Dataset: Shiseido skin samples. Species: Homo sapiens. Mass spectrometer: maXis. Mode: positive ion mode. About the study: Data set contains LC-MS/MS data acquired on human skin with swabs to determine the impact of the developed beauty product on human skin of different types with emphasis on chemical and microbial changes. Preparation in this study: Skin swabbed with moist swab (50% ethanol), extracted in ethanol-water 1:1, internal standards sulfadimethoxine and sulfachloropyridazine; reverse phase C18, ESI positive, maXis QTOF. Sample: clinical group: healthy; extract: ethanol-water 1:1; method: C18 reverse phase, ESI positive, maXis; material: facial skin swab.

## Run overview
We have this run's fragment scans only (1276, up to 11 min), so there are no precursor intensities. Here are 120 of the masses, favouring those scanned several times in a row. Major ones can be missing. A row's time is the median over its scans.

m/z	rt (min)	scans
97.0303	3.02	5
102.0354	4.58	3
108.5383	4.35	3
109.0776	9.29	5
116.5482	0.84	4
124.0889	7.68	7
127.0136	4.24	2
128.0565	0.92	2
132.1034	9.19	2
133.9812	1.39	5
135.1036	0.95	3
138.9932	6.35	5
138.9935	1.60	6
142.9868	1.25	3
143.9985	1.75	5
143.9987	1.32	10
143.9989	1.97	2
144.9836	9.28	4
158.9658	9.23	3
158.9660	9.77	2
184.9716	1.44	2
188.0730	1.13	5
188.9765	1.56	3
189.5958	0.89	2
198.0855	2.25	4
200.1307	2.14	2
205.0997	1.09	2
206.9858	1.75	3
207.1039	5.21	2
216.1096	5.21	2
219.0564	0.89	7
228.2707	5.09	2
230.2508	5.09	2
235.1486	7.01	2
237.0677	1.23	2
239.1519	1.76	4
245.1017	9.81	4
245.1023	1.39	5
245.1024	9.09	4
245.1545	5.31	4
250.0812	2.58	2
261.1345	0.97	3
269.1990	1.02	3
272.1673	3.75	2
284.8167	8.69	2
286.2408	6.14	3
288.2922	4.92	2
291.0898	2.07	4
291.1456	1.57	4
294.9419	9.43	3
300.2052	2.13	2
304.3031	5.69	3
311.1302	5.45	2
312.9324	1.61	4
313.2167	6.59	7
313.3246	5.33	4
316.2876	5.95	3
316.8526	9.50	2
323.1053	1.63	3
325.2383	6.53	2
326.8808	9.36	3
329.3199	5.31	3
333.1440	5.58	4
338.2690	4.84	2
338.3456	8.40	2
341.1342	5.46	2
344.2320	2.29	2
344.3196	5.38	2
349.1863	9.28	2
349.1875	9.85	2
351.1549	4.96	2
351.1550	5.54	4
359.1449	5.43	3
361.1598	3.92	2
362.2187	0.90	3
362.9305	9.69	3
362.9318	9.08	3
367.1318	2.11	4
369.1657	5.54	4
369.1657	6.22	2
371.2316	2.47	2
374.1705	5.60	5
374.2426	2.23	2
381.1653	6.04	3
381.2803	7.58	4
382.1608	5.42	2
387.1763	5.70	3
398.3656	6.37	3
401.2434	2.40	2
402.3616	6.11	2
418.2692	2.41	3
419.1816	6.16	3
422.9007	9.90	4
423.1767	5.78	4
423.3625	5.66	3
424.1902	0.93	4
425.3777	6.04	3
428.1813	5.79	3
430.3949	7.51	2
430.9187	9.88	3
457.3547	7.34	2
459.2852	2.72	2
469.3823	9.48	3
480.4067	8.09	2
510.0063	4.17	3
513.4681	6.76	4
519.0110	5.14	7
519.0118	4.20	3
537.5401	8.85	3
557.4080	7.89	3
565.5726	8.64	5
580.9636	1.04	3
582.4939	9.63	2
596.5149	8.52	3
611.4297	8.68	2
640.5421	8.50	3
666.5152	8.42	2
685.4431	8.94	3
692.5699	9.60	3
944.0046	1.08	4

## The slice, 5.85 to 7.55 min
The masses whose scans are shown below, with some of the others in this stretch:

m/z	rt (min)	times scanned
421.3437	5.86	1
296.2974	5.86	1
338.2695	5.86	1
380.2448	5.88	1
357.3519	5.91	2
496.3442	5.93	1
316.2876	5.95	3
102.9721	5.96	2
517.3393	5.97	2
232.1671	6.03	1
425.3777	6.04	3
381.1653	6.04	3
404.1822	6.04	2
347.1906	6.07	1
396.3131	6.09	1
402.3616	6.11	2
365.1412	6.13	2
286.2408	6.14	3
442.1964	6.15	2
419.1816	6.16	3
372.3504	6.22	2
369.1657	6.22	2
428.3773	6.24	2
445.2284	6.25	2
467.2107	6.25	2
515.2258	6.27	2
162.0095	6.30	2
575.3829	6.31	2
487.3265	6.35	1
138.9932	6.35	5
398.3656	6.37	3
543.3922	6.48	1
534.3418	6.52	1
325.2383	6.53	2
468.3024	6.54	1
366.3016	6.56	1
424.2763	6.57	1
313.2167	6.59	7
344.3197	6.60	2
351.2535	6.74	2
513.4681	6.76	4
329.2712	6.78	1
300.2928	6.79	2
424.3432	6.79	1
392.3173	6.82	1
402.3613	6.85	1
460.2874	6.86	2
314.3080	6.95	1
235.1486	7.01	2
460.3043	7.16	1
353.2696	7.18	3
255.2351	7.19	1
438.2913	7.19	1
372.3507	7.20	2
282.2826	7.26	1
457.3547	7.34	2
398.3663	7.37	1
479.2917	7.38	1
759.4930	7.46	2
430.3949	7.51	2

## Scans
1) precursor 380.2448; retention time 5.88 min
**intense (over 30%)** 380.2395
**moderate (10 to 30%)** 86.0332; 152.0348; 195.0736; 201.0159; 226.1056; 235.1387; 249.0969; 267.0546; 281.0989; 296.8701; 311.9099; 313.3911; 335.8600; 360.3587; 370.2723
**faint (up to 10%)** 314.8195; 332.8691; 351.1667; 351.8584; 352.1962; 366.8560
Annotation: Best ion formula, uncertain: C19H35NNaO5+. This ion alone may not settle the call.

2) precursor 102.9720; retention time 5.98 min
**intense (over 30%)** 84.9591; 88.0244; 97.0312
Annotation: Reads as inorganic or metal-containing ion. This scan alone may not settle the call.

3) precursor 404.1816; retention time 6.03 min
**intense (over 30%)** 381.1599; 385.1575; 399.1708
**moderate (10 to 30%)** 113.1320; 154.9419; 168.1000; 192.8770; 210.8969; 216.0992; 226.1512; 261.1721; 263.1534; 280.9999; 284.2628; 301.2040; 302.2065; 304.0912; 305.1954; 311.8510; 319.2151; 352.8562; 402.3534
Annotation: Formula: undetermined. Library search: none.

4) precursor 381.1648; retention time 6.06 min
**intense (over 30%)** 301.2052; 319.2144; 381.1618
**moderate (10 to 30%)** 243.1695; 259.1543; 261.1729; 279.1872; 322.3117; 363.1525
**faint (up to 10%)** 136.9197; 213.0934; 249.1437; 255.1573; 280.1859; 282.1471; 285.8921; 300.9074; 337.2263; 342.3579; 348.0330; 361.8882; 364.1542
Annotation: Neutral losses: H2O to 363.1525, SO3 to 301.2052. Formula: undetermined. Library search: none.

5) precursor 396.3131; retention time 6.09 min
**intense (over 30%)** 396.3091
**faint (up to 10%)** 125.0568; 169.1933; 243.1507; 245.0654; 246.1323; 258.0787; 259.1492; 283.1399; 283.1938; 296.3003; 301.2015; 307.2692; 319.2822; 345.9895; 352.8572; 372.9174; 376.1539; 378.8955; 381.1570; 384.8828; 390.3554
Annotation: Formula: undetermined. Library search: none.

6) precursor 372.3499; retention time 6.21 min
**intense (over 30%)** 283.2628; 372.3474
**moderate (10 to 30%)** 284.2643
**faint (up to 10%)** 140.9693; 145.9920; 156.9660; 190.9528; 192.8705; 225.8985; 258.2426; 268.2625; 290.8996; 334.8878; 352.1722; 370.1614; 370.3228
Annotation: Best ion formula, uncertain: C22H46NO3+. This scan alone may not settle the call.
Peaks: 283.2628 C18H35O2+ (C4H11NO lost); 372.3474 C22H46NO3+ (precursor)
Possible structures for C22H46NO3 [M]+ (probability): 0.31 2-hexadecanoyloxyethyl-(2-hydroxyethyl)-dimethylazanium, CCCCCCCCCCCCCCCC(=O)OCC[N+](C)(C)CCO; 0.69 none of these

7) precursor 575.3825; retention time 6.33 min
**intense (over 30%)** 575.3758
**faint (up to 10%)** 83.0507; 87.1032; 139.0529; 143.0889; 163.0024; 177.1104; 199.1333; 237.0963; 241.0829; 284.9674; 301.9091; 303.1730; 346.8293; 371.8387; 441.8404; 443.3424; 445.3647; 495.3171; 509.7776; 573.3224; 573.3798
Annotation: Best ion formula, uncertain: C28H56NaO10+. This ion alone may not settle the call.

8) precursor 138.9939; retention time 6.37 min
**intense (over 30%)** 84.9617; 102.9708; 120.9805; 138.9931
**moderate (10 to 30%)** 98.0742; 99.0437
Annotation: Probably not a sample metabolite as such: calcium adduct ion, CaCH7O5+.

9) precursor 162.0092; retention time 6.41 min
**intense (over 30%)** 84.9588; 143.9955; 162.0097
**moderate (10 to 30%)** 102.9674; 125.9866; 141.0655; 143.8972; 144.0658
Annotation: Reads as inorganic or metal-containing ion.

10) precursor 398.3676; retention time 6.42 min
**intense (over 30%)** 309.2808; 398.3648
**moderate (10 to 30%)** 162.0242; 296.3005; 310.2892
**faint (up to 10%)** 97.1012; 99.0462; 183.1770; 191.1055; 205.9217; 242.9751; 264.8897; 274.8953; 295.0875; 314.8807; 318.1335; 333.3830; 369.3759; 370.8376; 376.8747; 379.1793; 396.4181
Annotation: Best ion formula, uncertain: C24H48NO3+. This scan alone may not settle the call.
Peaks: 97.1012 C7H13+; 309.2808 C20H37O2+ (C4H11NO lost); 398.3648 C24H48NO3+ (precursor)
Possible structures for C24H48NO3 [M]+ (probability): 0.41 CCCCCCCCC=CCCCCCCCC(=O)OCC[N+](C)(C)CCO; 0.59 none of these

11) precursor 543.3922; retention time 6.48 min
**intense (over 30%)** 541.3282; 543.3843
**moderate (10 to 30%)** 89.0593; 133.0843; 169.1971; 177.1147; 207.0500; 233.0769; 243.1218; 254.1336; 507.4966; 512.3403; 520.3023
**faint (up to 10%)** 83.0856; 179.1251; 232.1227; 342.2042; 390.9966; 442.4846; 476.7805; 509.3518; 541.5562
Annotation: Formula: undetermined. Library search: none.

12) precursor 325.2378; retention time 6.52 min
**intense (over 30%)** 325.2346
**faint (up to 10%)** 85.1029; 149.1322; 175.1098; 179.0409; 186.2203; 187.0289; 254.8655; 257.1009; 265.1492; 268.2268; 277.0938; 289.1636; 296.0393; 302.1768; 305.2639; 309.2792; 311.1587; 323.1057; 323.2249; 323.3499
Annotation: Best ion formula, uncertain: C17H34NaO4+. This ion alone may not settle the call.

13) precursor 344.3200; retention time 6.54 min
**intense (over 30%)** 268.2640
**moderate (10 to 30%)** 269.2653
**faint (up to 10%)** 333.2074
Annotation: Likely formula C20H41NO3 ([M+H]+, ion C20H42NO3+). This scan alone may not settle the call.
Peaks: 268.2640 C17H34NO+ (C3H8O2 lost)

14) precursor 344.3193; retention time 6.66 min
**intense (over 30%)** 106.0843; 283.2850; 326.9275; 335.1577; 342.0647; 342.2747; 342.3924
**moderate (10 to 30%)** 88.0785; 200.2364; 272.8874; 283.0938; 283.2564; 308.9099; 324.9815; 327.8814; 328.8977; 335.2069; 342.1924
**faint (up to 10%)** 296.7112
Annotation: Best ion formula, uncertain: C20H42NO3+. This scan alone may not settle the call. Some main peaks are unassigned, so the spectrum may be mixed.

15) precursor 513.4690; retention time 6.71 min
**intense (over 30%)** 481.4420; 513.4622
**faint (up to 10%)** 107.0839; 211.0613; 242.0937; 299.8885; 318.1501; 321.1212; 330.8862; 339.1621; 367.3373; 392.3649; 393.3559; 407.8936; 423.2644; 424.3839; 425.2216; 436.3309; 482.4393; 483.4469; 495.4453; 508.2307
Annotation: Neutral losses: CH4O to 481.4420. Tentative formulas, best first: C30H61N2O4+ 0.08. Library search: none.

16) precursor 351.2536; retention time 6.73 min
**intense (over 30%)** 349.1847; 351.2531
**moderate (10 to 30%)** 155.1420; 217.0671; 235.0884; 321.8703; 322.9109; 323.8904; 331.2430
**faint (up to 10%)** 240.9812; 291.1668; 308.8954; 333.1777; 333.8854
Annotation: The ion is C19H36NaO4+. This ion alone may not settle the call.

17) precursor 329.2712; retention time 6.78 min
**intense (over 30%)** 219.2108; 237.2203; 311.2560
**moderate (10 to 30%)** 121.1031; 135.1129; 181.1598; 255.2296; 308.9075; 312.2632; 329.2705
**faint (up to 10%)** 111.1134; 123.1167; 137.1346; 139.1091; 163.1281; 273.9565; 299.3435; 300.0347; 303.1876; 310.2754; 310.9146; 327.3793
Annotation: A weak lead: MG 16:1, C19H36O4, [M+H]+.
Peaks: 121.1031 C9H13+; 123.1167 C9H15+; 181.1598 C12H21O+; 219.2108 C16H27+; 237.2203 C16H29O+ (C3H8O3 lost); 255.2296 C16H31O2+ (C3H6O2 lost); 311.2560 C19H35O3+ (H2O lost); 329.2705 C19H37O4+ (precursor)

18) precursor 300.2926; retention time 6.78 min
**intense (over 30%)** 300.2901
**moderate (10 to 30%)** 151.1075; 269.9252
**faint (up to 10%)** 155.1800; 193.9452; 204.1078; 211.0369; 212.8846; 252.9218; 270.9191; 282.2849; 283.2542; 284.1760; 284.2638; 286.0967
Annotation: Best ion formula, uncertain: C18H38NO2+. This scan alone may not settle the call.

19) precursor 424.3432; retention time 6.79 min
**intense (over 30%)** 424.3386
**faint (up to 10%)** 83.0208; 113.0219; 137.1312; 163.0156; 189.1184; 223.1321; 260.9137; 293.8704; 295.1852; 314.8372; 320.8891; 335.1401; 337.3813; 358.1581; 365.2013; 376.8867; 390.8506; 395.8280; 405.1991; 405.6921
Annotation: Best ion formula, uncertain: C23H47NNaO4+. This ion alone may not settle the call.

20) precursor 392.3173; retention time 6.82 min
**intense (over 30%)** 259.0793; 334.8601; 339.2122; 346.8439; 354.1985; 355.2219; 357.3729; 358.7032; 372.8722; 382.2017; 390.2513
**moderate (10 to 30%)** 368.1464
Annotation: The ion is C22H43NNaO3+. This ion alone may not settle the call.

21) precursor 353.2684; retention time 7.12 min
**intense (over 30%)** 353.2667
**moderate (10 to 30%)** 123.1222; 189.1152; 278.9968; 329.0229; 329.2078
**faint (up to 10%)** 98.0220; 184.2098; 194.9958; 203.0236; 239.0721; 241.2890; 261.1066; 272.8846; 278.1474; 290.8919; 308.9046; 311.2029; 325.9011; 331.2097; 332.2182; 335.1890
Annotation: The ion is C19H38NaO4+. This ion alone may not settle the call.

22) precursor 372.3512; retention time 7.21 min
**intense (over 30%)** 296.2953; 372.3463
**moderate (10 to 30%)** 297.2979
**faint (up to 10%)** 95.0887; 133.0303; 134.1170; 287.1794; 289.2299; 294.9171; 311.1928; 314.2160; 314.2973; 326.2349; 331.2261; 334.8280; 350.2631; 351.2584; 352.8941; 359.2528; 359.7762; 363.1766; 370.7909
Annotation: The ion is C22H46NO3+. This scan alone may not settle the call.
Peaks: 134.1170 C6H16NO2+; 296.2953 C19H38NO+ (C3H8O2 lost); 372.3463 C22H46NO3+ (precursor)

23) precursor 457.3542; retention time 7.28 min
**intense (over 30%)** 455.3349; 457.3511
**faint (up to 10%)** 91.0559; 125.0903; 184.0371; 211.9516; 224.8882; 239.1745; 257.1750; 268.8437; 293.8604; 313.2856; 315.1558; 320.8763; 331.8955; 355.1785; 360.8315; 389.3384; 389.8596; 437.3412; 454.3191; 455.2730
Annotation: Best ion formula, uncertain: C26H49O6+. This scan alone may not settle the call.

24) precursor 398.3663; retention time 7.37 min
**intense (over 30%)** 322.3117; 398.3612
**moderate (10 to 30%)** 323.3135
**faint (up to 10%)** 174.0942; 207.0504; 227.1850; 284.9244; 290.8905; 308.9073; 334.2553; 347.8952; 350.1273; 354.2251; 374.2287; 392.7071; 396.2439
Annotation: Best ion formula, uncertain: C24H48NO3+. This scan alone may not settle the call.
Peaks: 322.3117 C21H40NO+ (C3H8O2 lost); 398.3612 C24H48NO3+ (precursor)

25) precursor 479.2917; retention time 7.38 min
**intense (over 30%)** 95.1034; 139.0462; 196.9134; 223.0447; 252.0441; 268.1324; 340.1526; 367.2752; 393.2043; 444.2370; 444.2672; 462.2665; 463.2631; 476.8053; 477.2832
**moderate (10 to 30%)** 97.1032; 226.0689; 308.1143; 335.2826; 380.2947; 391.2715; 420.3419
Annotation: Neutral losses: NH3 to 462.2665. Formula: undetermined. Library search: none.

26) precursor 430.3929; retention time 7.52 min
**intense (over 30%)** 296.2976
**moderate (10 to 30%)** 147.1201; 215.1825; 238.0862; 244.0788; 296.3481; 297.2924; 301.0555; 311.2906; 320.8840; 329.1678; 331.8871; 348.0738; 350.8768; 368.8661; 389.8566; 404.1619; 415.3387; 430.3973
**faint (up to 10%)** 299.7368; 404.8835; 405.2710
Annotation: Best ion formula, uncertain: C25H52NO4+. This scan alone may not settle the call. Some main peaks are unassigned, so the spectrum may be mixed.

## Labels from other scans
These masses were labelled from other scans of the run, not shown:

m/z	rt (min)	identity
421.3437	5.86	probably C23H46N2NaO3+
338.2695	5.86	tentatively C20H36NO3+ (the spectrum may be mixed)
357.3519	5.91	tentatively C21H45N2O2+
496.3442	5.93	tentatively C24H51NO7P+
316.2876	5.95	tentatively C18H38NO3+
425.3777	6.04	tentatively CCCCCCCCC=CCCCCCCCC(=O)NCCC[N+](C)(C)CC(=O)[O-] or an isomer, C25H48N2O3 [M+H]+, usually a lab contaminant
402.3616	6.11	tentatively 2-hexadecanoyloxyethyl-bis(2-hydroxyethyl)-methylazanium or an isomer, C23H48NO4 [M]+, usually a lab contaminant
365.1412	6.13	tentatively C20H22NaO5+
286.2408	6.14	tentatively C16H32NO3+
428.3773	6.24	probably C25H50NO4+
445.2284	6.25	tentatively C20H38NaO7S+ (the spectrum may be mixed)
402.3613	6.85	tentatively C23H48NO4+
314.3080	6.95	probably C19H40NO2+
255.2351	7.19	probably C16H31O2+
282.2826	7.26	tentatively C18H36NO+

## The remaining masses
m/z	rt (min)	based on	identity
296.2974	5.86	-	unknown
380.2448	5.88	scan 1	tentatively C19H35NNaO5+
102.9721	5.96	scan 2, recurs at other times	probably an inorganic or metal-containing ion (perhaps background, or a peak's tail)
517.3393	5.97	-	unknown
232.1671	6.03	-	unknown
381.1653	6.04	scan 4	unknown
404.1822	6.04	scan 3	unknown
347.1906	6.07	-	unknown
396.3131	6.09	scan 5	unknown
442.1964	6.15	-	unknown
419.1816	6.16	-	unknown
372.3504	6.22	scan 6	tentatively C22H46NO3+
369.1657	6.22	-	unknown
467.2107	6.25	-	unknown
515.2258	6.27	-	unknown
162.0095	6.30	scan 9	probably an inorganic or metal-containing ion
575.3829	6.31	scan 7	tentatively C28H56NaO10+
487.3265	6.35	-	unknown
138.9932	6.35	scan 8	probably a calcium adduct ion
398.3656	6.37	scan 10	tentatively C24H48NO3+
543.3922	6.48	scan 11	unknown
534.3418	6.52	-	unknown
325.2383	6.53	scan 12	tentatively C17H34NaO4+
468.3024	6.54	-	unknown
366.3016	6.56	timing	probably [M+Na]+ of the molecule that gives 344.3197 (C20H41NO3)
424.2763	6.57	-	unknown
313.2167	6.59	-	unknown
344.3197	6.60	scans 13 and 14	probably C20H41NO3 [M+H]+
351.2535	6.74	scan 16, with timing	probably [M+Na]+ of the molecule that gives 329.2712 (tentatively MG 16:1)
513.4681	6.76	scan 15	unknown
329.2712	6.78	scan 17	tentatively MG 16:1, C19H36O4 [M+H]+
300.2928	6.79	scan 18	tentatively C18H38NO2+
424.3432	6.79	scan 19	tentatively C23H47NNaO4+
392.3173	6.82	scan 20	probably C22H43NNaO3+
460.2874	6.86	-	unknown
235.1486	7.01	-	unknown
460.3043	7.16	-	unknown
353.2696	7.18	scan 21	probably C19H38NaO4+
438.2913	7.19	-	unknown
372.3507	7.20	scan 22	probably C22H46NO3+
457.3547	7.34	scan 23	tentatively C26H49O6+
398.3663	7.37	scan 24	tentatively C24H48NO3+
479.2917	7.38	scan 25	unknown
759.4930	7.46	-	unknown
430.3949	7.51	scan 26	tentatively C25H52NO4+ (the spectrum may be mixed)

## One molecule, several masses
- At 6.60 min, 2 masses probably come from one molecule, C20H41NO3: 344.3197 [M+H]+ and 366.3016 [M+Na]+.
- At 6.78 min, 2 masses probably come from one molecule, tentatively MG 16:1 (C19H36O4): 329.2712 [M+H]+ and 351.2535 [M+Na]+.